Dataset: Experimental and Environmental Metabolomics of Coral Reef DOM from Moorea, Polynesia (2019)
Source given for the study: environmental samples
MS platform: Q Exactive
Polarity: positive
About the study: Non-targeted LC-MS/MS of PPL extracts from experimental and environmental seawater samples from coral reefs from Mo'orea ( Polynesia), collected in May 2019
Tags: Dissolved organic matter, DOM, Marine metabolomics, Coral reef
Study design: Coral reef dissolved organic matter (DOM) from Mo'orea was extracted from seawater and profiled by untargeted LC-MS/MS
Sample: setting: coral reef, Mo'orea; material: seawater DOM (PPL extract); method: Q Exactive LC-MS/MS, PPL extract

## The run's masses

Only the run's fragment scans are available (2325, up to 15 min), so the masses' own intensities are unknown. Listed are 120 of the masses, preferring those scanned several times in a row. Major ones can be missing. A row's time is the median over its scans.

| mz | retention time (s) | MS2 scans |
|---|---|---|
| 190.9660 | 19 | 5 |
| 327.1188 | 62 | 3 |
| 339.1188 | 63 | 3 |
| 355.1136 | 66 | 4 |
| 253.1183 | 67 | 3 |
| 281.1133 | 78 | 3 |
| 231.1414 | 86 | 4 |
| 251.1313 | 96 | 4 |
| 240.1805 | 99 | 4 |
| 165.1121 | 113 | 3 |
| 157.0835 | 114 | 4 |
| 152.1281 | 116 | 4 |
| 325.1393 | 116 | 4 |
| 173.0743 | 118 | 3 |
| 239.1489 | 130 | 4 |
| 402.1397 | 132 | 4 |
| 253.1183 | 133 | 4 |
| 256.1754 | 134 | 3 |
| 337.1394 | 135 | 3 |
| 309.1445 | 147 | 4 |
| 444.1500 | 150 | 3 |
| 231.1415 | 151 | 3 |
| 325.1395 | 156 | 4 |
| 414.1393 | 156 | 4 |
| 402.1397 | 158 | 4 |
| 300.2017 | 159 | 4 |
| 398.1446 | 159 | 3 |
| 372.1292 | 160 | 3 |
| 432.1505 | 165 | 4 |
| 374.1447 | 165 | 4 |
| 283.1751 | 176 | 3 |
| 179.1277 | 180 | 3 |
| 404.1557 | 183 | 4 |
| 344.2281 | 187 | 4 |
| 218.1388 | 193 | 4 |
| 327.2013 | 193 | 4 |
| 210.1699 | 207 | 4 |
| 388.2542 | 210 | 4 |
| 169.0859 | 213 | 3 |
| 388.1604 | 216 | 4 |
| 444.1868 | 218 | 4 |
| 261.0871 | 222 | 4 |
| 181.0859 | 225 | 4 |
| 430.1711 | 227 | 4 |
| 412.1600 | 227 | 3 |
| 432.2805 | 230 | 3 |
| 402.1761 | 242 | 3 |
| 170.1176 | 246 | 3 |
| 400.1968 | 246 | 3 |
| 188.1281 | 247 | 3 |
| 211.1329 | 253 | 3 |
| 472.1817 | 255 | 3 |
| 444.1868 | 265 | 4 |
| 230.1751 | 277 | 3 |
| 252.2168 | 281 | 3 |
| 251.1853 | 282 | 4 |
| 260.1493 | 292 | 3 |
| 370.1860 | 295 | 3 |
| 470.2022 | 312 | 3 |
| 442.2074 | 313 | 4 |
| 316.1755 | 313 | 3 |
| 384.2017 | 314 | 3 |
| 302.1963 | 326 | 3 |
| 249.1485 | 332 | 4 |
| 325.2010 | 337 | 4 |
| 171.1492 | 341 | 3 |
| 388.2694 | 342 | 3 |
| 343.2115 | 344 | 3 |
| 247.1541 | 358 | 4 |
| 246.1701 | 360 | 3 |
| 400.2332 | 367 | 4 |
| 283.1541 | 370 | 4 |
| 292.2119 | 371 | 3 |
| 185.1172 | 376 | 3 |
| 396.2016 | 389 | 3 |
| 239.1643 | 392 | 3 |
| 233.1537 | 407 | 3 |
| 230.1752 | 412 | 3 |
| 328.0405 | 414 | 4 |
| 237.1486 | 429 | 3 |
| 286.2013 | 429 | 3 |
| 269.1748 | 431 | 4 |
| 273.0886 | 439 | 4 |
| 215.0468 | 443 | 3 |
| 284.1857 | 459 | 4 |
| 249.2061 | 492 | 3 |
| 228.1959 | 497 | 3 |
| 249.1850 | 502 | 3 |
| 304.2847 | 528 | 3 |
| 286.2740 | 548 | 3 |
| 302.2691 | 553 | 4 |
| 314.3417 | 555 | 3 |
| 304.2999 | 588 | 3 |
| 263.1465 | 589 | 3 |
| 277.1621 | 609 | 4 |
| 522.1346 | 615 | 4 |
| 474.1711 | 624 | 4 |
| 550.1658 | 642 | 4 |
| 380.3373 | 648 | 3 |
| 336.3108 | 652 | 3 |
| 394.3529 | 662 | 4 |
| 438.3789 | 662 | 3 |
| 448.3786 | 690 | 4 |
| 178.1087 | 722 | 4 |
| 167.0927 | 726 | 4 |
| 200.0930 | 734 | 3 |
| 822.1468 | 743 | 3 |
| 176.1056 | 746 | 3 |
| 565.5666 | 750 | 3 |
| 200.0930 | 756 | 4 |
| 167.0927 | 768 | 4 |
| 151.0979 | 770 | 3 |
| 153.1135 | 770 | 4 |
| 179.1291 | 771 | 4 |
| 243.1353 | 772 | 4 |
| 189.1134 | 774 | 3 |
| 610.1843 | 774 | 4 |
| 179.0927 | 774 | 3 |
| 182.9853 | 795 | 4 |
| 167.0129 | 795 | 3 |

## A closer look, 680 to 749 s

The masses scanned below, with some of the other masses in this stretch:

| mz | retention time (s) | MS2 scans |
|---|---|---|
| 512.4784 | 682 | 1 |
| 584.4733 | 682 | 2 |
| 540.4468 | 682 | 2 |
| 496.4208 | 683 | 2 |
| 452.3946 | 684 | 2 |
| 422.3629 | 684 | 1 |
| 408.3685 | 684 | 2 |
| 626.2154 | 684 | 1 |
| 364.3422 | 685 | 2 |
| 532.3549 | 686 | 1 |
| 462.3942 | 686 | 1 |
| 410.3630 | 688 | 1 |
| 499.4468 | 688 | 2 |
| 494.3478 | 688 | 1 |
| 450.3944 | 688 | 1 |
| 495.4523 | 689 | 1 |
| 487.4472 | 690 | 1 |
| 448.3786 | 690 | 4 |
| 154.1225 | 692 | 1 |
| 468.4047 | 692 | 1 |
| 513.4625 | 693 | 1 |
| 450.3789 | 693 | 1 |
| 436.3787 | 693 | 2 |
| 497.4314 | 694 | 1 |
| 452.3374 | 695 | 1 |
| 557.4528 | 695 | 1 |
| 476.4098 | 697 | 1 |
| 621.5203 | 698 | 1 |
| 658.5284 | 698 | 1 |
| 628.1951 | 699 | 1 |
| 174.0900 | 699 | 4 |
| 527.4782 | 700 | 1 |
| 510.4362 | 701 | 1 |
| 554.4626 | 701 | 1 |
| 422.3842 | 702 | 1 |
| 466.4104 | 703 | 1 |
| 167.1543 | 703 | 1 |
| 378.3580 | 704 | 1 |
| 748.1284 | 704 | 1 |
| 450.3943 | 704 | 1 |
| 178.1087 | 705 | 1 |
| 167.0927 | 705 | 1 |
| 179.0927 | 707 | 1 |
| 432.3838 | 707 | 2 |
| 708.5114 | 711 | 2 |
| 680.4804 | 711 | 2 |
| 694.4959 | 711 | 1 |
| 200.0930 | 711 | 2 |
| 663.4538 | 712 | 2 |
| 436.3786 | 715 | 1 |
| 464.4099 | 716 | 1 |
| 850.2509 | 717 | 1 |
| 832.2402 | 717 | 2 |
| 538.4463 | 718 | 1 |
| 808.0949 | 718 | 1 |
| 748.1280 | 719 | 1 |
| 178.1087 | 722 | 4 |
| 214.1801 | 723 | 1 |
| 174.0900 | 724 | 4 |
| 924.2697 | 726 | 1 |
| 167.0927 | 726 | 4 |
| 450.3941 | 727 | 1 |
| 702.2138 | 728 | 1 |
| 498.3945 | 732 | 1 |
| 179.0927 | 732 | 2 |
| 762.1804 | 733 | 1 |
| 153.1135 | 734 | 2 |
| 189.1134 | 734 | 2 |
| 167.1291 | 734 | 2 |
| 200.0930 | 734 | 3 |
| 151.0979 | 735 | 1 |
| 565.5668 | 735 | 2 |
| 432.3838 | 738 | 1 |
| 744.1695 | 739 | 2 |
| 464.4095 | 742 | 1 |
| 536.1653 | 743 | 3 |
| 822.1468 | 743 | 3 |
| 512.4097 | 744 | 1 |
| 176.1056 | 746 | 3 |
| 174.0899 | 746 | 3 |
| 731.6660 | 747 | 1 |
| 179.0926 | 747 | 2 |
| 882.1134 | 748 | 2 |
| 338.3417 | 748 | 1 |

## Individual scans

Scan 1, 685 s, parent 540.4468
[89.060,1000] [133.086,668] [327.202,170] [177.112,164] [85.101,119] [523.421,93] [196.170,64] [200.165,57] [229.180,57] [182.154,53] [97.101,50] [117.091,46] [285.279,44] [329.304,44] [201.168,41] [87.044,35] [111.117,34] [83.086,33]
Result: [M+NH4]+ of C28H58O8; a weak lead is CCCCCCCCCCCCCCOCCOCCOCCOCCOCCOCCOCCO or something close to it. Class: Organooxygen compounds.
Peak assignments:
  85.101: C6H13+
  97.101: C7H13+
  117.091: C6H13O2+
  182.154: C11H20NO+
  196.170: C12H22NO+
  200.165: C11H22NO2+
  229.180: C13H25O3+
  285.279: C18H37O2+
  327.202: C14H31O8+
  523.421: C28H59O8+

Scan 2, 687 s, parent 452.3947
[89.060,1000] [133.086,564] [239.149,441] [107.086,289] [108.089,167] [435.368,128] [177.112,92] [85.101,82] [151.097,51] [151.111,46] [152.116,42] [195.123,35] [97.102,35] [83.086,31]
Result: [M+NH4]+ of C24H50O6; a weak lead is CCCCCCCCCCCCCCOCCOCCOCCOCCOCCO or something close to it. Class: Organooxygen compounds.
Possible structures for C24H50O6 [M+NH4]+ (probability):
  CCCCCCCCCCCCCCOCCOCCOCCOCCOCCO 0.22
  none of these 0.78
Peak assignments:
  85.101: C6H13+
  107.086: C8H11+
  151.097: C6H15O4+
  151.111: C10H15O+
  239.149: C10H23O6+
  435.368: C24H51O6+

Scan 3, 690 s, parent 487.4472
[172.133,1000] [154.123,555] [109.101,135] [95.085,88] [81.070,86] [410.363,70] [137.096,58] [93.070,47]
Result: Formula candidates: C28H59N2O4+ 0.90. Under C28H59N2O4+: assigned ions: 410.363 C25H48NO3+, 172.133 C9H18NO2+, 154.123 C9H16NO+, 137.096 C9H13O+, 109.101 C8H13+, 95.085 C7H11+, 93.070 C7H9+, 81.070 C6H9+.

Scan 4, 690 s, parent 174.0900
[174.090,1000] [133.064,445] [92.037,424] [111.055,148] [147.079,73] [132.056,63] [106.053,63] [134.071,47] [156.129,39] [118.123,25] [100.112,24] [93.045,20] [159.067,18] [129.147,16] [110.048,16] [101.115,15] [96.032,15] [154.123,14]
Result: Precursor loses HCN to 147.079. By mass alone: 134.071 C7H8N3+, 132.056 C7H6N3+, 100.112 C6H14N+.

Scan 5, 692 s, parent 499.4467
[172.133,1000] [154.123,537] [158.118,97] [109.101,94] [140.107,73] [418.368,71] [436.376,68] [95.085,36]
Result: Likely formula C29H55NO4 ([M+NH4]+, ion C29H59N2O4+).
Peak assignments:
  109.101: C8H13+
  140.107: C8H14NO+
  154.123: C9H16NO+
  158.118: C8H16NO2+
  172.133: C9H18NO2+
  418.368: C27H48NO2+

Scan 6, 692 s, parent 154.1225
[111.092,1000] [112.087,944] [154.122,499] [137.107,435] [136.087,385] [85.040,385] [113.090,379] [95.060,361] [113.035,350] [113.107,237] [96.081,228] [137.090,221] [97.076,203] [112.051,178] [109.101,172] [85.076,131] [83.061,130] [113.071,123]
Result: The ion is C9H16NO+.

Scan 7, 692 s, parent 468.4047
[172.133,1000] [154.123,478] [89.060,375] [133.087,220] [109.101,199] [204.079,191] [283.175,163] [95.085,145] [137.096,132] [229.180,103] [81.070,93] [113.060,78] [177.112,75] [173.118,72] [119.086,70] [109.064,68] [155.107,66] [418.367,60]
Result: Ion formula probably C28H54NO4+. Another ion of the same compound would help confirm this.
Peak assignments:
  81.070: C6H9+
  95.085: C7H11+
  109.064: C7H9O+
  109.101: C8H13+
  113.060: C6H9O2+
  119.086: C9H11+
  137.096: C9H13O+
  154.123: C9H16NO+
  155.107: C9H15O2+
  172.133: C9H18NO2+
  173.118: C9H17O3+
  229.180: C13H25O3+

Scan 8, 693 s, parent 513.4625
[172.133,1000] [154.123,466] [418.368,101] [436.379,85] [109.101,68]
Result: Likely formula C30H57NO4 ([M+NH4]+, ion C30H61N2O4+).
Peak assignments:
  109.101: C8H13+
  154.123: C9H16NO+
  172.133: C9H18NO2+
  418.368: C27H48NO2+
  436.379: C27H50NO3+

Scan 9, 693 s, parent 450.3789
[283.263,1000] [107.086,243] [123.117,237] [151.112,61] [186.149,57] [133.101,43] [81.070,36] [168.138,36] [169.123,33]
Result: Likely formula C24H48O6 ([M+NH4]+, ion C24H52NO6+). Some main peaks are unassigned, so the spectrum may be mixed.

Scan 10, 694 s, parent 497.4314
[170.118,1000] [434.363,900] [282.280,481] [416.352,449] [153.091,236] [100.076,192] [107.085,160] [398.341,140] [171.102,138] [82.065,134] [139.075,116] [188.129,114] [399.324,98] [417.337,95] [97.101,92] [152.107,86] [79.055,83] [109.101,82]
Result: Formula candidates: C29H57N2O4+ 0.77. Under C29H57N2O4+: fragment formulas: 434.363 C27H48NO3+, 416.352 C27H46NO2+, 282.280 C18H36NO+, 188.129 C9H18NO3+, 171.102 C9H15O3+, 170.118 C9H16NO2+, 153.091 C9H13O2+, 152.107 C9H14NO+, 139.075 C8H11O2+, 109.101 C8H13+, 107.085 C8H11+, 100.076 C5H10NO+, 97.101 C7H13+, 82.065 C5H8N+, 79.055 C6H7+.

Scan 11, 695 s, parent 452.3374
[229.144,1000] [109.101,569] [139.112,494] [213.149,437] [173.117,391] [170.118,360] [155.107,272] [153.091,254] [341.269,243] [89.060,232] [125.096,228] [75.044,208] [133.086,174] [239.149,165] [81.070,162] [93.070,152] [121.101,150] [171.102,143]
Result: Ion formula probably C26H46NO5+. This spectrum alone may not be enough to confirm it.
Peak assignments:
  75.044: C3H7O2+
  81.070: C6H9+
  93.070: C7H9+
  109.101: C8H13+
  121.101: C9H13+
  125.096: C8H13O+
  139.112: C9H15O+
  153.091: C9H13O2+
  155.107: C9H15O2+
  170.118: C9H16NO2+
  171.102: C9H15O3+
  173.117: C9H17O3+
  213.149: C12H21O3+
  229.144: C12H21O4+
  341.269: C20H37O4+

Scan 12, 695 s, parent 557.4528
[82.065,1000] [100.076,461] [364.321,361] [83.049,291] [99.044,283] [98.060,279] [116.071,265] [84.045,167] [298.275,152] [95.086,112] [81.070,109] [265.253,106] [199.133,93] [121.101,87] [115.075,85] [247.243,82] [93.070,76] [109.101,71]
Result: Ion formula probably C31H61N2O6+.
Peak assignments:
  81.070: C6H9+
  82.065: C5H8N+
  83.049: C5H7O+
  84.045: C4H6NO+
  93.070: C7H9+
  95.086: C7H11+
  98.060: C5H8NO+
  99.044: C5H7O2+
  100.076: C5H10NO+
  109.101: C8H13+
  115.075: C6H11O2+
  116.071: C5H10NO2+
  121.101: C9H13+
  199.133: C11H19O3+
  247.243: C18H31+
  265.253: C18H33O+
  298.275: C18H36NO2+
  364.321: C23H42NO2+

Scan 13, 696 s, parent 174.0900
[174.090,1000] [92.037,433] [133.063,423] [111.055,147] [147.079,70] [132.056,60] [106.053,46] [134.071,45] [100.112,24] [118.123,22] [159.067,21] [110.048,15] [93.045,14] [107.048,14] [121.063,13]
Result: Precursor loses HCN to 147.079. By mass alone: 134.071 C7H8N3+, 132.056 C7H6N3+, 100.112 C6H14N+.

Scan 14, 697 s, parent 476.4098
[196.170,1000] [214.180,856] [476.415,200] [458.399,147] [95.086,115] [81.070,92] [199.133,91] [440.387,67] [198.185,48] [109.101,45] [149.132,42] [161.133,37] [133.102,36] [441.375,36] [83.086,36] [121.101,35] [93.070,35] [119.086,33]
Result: Likely the lipid Cer 30:4;O2 (C30H53NO3, [M+H]+).
Peak assignments:
  81.070: C6H9+
  95.086: C7H11+
  109.101: C8H13+
  149.132: C11H17+
  196.170: C12H22NO+
  198.185: C12H24NO+
  199.133: C11H19O3+
  214.180: C12H24NO2+
  458.399: C30H52NO2+
  476.415: precursor

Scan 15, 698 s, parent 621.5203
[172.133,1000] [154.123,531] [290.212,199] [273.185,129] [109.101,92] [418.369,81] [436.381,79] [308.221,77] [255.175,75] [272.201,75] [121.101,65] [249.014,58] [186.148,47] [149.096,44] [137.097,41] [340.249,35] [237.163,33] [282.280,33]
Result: Formula candidates: C37H69N2O5+ 0.65. Under C37H69N2O5+: peaks explained: 418.369 C27H48NO2+, 308.221 C18H30NO3+, 290.212 C18H28NO2+, 273.185 C18H25O2+, 272.201 C18H26NO+, 255.175 C18H23O+, 186.148 C10H20NO2+, 172.133 C9H18NO2+, 154.123 C9H16NO+, 149.096 C10H13O+, 137.097 C9H13O+, 121.101 C9H13+, 109.101 C8H13+.

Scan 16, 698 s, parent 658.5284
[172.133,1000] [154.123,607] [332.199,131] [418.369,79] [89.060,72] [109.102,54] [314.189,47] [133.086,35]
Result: By mass alone: 172.133 C9H18NO2+, 154.123 C9H16NO+, 109.102 C8H13+, 89.060 C4H9O2+.

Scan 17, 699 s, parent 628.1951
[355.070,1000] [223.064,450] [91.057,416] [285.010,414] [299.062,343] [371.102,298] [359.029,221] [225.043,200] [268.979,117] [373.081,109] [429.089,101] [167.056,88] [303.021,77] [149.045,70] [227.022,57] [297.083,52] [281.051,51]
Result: Reads as siloxane background ion.

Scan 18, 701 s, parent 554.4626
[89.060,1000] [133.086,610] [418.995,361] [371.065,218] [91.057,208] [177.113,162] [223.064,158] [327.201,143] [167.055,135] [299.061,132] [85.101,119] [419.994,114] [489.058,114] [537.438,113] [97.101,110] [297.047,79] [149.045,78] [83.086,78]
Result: [M+NH4]+ of C29H60O8; a weak lead is CCCCCCCCCCCCCCCOCCOCCOCCOCCOCCOCCOCCO or something close to it. Class: Organooxygen compounds.
Possible structures for C29H60O8 [M+NH4]+ (probability):
  CCCCCCCCCCCCCCCOCCOCCOCCOCCOCCOCCOCCO 0.42
  none of these 0.58
Peak assignments:
  83.086: C6H11+
  85.101: C6H13+
  97.101: C7H13+
  149.045: C5H9O5+
  167.055: C5H11O6+
  327.201: C14H31O8+
  537.438: C29H61O8+

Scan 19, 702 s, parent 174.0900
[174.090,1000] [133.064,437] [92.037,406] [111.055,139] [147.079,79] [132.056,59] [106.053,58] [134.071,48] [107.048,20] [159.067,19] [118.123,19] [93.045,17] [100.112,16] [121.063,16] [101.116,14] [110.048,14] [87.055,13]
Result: Precursor loses HCN to 147.079. By mass alone: 134.071 C7H8N3+, 132.056 C7H6N3+.

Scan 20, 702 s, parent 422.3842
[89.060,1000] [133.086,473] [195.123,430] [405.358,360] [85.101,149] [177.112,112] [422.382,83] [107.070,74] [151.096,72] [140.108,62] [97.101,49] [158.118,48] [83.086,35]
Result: [M+NH4]+ of C23H48O5; a weak lead is 2-[2-[2-(2-pentadecoxyethoxy)ethoxy]ethoxy]ethanol, CCCCCCCCCCCCCCCOCCOCCOCCOCCO or something close to it. Class: Organooxygen compounds.
Peak assignments:
  85.101: C6H13+
  97.101: C7H13+
  107.070: C4H11O3+
  151.096: C6H15O4+
  158.118: C8H16NO2+
  195.123: C8H19O5+
  405.358: C23H49O5+
  422.382: precursor

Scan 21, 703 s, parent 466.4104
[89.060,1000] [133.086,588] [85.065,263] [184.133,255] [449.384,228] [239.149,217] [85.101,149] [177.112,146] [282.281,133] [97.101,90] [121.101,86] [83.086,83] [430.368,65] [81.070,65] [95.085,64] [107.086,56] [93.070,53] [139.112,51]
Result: Ion formula probably C25H56NO6+.
Peak assignments:
  81.070: C6H9+
  83.086: C6H11+
  85.065: C5H9O+
  85.101: C6H13+
  93.070: C7H9+
  95.085: C7H11+
  97.101: C7H13+
  107.086: C8H11+
  121.101: C9H13+
  139.112: C9H15O+
  184.133: C10H18NO2+
  239.149: C10H23O6+
  449.384: C25H53O6+

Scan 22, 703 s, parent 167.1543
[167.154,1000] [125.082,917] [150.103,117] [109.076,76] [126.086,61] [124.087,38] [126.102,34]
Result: Ion formula probably C10H19N2+. This spectrum alone may not be enough to confirm it.

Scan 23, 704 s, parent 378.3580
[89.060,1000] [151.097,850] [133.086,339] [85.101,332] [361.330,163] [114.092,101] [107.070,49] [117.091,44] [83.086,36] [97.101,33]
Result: [M+NH4]+ of C21H44O4; a weak lead is 2-[2-(2-pentadecoxyethoxy)ethoxy]ethanol, CCCCCCCCCCCCCCCOCCOCCOCCO or something close to it. Class: Organooxygen compounds.
Peak assignments:
  85.101: C6H13+
  107.070: C4H11O3+
  117.091: C6H13O2+
  151.097: C6H15O4+

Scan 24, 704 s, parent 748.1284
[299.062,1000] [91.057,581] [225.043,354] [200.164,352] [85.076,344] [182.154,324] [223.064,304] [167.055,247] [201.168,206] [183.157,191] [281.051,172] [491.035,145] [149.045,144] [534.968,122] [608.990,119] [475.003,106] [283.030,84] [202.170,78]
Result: By mass alone: 149.045 C5H9O5+, 85.076 C4H9N2+.

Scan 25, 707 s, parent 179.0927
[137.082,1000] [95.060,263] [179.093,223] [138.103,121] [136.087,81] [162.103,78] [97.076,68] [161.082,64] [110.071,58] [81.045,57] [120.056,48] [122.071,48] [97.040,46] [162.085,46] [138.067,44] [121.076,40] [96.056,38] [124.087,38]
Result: Likely formula C8H10N4O ([M+H]+, ion C8H11N4O+).
Peak assignments:
  81.045: C4H5N2+
  95.060: C5H7N2+
  97.040: C4H5N2O+
  97.076: C5H9N2+
  110.071: C5H8N3+
  120.056: C6H6N3+
  122.071: C6H8N3+
  136.087: C7H10N3+
  137.082: C6H9N4+
  138.067: C6H8N3O+
  161.082: C8H9N4+
  179.093: precursor

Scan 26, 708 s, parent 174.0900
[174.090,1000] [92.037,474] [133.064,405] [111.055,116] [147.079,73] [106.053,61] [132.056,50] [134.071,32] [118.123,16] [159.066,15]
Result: Precursor loses HCN to 147.079. By mass alone: 134.071 C7H8N3+, 132.056 C7H6N3+.

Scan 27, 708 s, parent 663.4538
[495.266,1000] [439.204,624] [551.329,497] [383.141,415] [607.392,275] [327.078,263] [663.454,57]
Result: Formula candidates: C42H64O4P+ 0.77. If right, neutral C42H63O4P, [M+H]+. Under C42H64O4P+: peaks explained: 607.392 C38H56O4P+, 551.329 C34H48O4P+, 495.266 C30H40O4P+, 439.204 C26H32O4P+, 383.141 C22H24O4P+, 327.078 C18H16O4P+. Precursor loses C4H8 to 607.392.

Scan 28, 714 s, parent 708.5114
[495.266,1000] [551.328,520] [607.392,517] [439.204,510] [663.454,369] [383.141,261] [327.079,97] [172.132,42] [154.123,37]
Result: Formula candidates: C44H71NO4P+ 0.14. Precursor loses C2H7N to 663.454.

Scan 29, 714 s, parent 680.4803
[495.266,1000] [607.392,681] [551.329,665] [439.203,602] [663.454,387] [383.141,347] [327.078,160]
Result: Likely Tris(2,4-di-tert-butylphenyl)phosphate, CC(C)(C)c1ccc(OP(=O)(Oc2ccc(C(C)(C)C)cc2C(C)(C)C)Oc2ccc(C(C)(C)C)cc2C(C)(C)C)c(C(C)(C)C)c1 (C42H63O4P, [M+NH4]+).
Possible structures for C42H63O4P [M+NH4]+ (probability):
  Tris(2,4-di-tert-butylphenyl)phosphate, CC(C)(C)c1ccc(OP(=O)(Oc2ccc(C(C)(C)C)cc2C(C)(C)C)Oc2ccc(C(C)(C)C)cc2C(C)(C)C)c(C(C)(C)C)c1 0.84
  none of these 0.16
Peak assignments:
  327.078: C18H16O4P+
  383.141: C22H24O4P+
  439.203: C26H32O4P+
  495.266: C30H40O4P+
  551.329: C34H48O4P+
  607.392: C38H56O4P+
  663.454: C42H64O4P+

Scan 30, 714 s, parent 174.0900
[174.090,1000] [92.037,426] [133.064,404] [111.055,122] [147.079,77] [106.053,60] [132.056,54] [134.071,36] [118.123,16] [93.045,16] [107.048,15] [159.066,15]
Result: Precursor loses HCN to 147.079. By mass alone: 134.071 C7H8N3+, 132.056 C7H6N3+.

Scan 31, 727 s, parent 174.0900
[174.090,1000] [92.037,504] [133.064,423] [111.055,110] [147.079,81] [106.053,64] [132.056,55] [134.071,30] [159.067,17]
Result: Precursor loses HCN to 147.079. By mass alone: 134.071 C7H8N3+, 132.056 C7H6N3+.

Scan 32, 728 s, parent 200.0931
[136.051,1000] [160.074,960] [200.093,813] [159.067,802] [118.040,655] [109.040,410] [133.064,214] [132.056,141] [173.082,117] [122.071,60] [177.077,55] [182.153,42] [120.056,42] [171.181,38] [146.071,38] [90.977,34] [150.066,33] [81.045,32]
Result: The ion is C10H10N5+.
Peak assignments:
  118.040: C6H4N3+
  120.056: C6H6N3+
  122.071: C6H8N3+
  132.056: C7H6N3+
  133.064: C7H7N3+•
  159.067: C8H7N4+
  160.074: C8H8N4+•
  173.082: C9H9N4+
  200.093: precursor

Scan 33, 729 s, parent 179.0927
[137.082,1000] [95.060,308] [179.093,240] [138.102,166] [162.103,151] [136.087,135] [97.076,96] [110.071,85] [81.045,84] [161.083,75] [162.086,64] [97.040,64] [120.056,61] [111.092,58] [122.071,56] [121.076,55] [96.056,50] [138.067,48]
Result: Likely formula C8H10N4O ([M+H]+, ion C8H11N4O+).
Peak assignments:
  81.045: C4H5N2+
  95.060: C5H7N2+
  96.056: C4H6N3+
  97.040: C4H5N2O+
  97.076: C5H9N2+
  110.071: C5H8N3+
  111.092: C6H11N2+
  120.056: C6H6N3+
  121.076: C7H9N2+
  122.071: C6H8N3+
  136.087: C7H10N3+
  137.082: C6H9N4+
  138.067: C6H8N3O+
  161.083: C8H9N4+
  179.093: precursor

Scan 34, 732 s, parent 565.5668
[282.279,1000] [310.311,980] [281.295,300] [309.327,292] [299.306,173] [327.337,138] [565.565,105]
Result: [M+H]+ of C36H72N2O2; probably N-[2-(hexadecanoylamino)ethyl]octadecanamide, CCCCCCCCCCCCCCCCCC(=O)NCCNC(=O)CCCCCCCCCCCCCCC or a near isomer. Class: Fatty Acyls.
Peak assignments:
  281.295: C18H37N2+
  282.279: C18H36NO+
  299.306: C18H39N2O+
  309.327: C20H41N2+
  310.311: C20H40NO+
  327.337: C20H43N2O+
  565.565: precursor

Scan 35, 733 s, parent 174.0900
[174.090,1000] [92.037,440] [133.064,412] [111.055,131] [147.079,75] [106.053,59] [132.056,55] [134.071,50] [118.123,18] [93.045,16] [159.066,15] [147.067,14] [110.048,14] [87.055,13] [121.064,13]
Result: Precursor loses HCN to 147.079. By mass alone: 134.071 C7H8N3+, 132.056 C7H6N3+.

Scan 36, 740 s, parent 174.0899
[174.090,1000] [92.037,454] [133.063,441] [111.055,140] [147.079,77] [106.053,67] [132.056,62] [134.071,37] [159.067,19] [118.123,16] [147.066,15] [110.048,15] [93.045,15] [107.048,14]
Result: Precursor loses HCN to 147.079. By mass alone: 134.071 C7H8N3+, 132.056 C7H6N3+.

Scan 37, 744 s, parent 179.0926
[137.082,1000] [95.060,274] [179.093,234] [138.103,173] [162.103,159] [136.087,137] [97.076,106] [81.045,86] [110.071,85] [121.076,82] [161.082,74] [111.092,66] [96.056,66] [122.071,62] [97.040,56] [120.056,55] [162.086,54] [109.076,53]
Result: Likely formula C8H10N4O ([M+H]+, ion C8H11N4O+).
Peak assignments:
  81.045: C4H5N2+
  95.060: C5H7N2+
  96.056: C4H6N3+
  97.040: C4H5N2O+
  97.076: C5H9N2+
  109.076: C6H9N2+
  110.071: C5H8N3+
  111.092: C6H11N2+
  120.056: C6H6N3+
  121.076: C7H9N2+
  122.071: C6H8N3+
  136.087: C7H10N3+
  137.082: C6H9N4+
  161.082: C8H9N4+
  179.093: precursor

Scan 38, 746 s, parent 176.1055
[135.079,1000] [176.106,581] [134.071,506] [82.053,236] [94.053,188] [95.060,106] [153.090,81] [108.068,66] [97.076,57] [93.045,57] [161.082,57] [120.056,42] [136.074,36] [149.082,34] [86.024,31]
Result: By mass alone: 161.082 C8H9N4+, 134.071 C7H8N3+.

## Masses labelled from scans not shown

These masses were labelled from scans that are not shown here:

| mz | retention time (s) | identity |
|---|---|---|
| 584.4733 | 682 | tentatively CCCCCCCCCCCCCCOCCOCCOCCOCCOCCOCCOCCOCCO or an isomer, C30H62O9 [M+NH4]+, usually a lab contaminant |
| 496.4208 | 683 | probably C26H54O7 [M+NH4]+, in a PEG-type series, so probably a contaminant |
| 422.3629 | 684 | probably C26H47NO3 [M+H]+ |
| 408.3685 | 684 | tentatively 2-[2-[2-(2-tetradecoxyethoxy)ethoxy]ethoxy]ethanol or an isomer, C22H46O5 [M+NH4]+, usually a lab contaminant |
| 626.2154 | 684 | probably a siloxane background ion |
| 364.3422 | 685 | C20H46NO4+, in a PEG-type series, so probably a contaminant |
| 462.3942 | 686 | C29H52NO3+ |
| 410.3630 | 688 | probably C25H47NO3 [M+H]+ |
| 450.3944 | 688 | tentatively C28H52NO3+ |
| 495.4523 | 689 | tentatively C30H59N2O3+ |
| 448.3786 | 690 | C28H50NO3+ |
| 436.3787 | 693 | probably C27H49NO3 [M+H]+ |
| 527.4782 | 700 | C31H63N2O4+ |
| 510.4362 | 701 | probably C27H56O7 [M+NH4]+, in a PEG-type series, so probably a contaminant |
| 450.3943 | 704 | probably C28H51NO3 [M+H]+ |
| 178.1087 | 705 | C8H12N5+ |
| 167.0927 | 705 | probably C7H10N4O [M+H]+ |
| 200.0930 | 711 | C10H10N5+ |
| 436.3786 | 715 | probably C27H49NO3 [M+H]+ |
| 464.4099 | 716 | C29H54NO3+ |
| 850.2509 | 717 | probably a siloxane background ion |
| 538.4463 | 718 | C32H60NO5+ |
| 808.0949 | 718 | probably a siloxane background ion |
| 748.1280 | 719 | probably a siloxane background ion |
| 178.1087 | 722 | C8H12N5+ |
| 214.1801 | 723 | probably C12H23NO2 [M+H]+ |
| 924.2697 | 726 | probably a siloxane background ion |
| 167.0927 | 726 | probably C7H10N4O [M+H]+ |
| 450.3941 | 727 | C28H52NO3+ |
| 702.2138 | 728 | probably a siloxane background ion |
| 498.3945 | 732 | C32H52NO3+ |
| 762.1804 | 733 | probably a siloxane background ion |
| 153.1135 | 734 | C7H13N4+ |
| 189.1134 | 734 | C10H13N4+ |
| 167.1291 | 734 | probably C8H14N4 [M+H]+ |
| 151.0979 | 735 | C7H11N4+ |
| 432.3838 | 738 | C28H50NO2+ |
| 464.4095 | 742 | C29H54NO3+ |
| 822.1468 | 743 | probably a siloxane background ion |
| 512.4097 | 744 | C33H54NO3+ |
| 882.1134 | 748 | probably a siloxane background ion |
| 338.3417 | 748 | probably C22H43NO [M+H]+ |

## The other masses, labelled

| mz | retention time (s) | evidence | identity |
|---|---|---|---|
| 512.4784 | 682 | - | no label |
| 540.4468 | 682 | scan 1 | tentatively CCCCCCCCCCCCCCOCCOCCOCCOCCOCCOCCOCCO or an isomer, C28H58O8 [M+NH4]+, usually a lab contaminant |
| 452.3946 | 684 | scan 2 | tentatively CCCCCCCCCCCCCCOCCOCCOCCOCCOCCO or an isomer, C24H50O6 [M+NH4]+, usually a lab contaminant |
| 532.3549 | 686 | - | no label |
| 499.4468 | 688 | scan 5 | probably C29H55NO4 [M+NH4]+ |
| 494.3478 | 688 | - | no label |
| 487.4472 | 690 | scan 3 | no label |
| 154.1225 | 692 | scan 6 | probably C9H16NO+ |
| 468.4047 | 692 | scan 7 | tentatively C28H54NO4+ |
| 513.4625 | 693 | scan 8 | probably C30H57NO4 [M+NH4]+ |
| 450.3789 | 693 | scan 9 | probably C24H48O6 [M+NH4]+ (the spectrum may be mixed) |
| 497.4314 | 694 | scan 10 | no label |
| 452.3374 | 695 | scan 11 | tentatively C26H46NO5+ |
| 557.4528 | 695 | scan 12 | tentatively C31H61N2O6+ |
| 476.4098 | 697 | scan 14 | likely Cer 30:4;O2, C30H53NO3 [M+H]+ |
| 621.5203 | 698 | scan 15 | no label |
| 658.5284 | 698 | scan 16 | no label |
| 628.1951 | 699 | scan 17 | probably a siloxane background ion |
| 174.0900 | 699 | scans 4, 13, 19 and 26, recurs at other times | no label (perhaps background, or a peak's tail) |
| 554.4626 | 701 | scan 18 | tentatively CCCCCCCCCCCCCCCOCCOCCOCCOCCOCCOCCOCCO or an isomer, C29H60O8 [M+NH4]+, usually a lab contaminant |
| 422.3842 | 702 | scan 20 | tentatively 2-[2-[2-(2-pentadecoxyethoxy)ethoxy]ethoxy]ethanol or an isomer, C23H48O5 [M+NH4]+, usually a lab contaminant |
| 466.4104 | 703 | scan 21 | tentatively C25H56NO6+, in a PEG-type series, so probably a contaminant |
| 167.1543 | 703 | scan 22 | tentatively C10H19N2+ |
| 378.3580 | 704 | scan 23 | tentatively 2-[2-(2-pentadecoxyethoxy)ethoxy]ethanol or an isomer, C21H44O4 [M+NH4]+, usually a lab contaminant |
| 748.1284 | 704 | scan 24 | no label |
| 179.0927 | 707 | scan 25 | probably C8H10N4O [M+H]+ |
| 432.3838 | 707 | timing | probably [M+H-H2O]+ of the molecule that gives 450.3943 (C28H51NO3) |
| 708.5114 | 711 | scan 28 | no label |
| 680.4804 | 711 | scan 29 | likely Tris(2,4-di-tert-butylphenyl)phosphate, C42H63O4P [M+NH4]+, usually a lab contaminant |
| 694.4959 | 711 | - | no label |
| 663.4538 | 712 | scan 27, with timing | probably [M+H]+ of the molecule that gives 680.4804 (likely Tris(2,4-di-tert-butylphenyl)phosphate), usually a lab contaminant |
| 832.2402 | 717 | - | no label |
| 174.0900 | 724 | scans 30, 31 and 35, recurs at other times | no label (perhaps background, or a peak's tail) |
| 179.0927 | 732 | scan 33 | probably C8H10N4O [M+H]+ |
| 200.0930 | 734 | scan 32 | C10H10N5+ |
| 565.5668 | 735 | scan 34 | likely N-[2-(hexadecanoylamino)ethyl]octadecanamide or an isomer, C36H72N2O2 [M+H]+, usually a lab contaminant |
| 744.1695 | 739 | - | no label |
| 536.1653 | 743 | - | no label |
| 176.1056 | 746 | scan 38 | no label |
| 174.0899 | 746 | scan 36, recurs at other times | no label (perhaps background, or a peak's tail) |
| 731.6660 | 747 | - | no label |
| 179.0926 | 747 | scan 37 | probably C8H10N4O [M+H]+ |

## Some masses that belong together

- At 704 s, 2 masses probably come from one molecule, C28H51NO3: 450.3943 [M+H]+ and 432.3838 [M+H-H2O]+.
- At 711 s, 2 masses probably come from one molecule, likely Tris(2,4-di-tert-butylphenyl)phosphate (C42H63O4P), usually a lab contaminant: 680.4804 [M+NH4]+ and 663.4538 [M+H]+.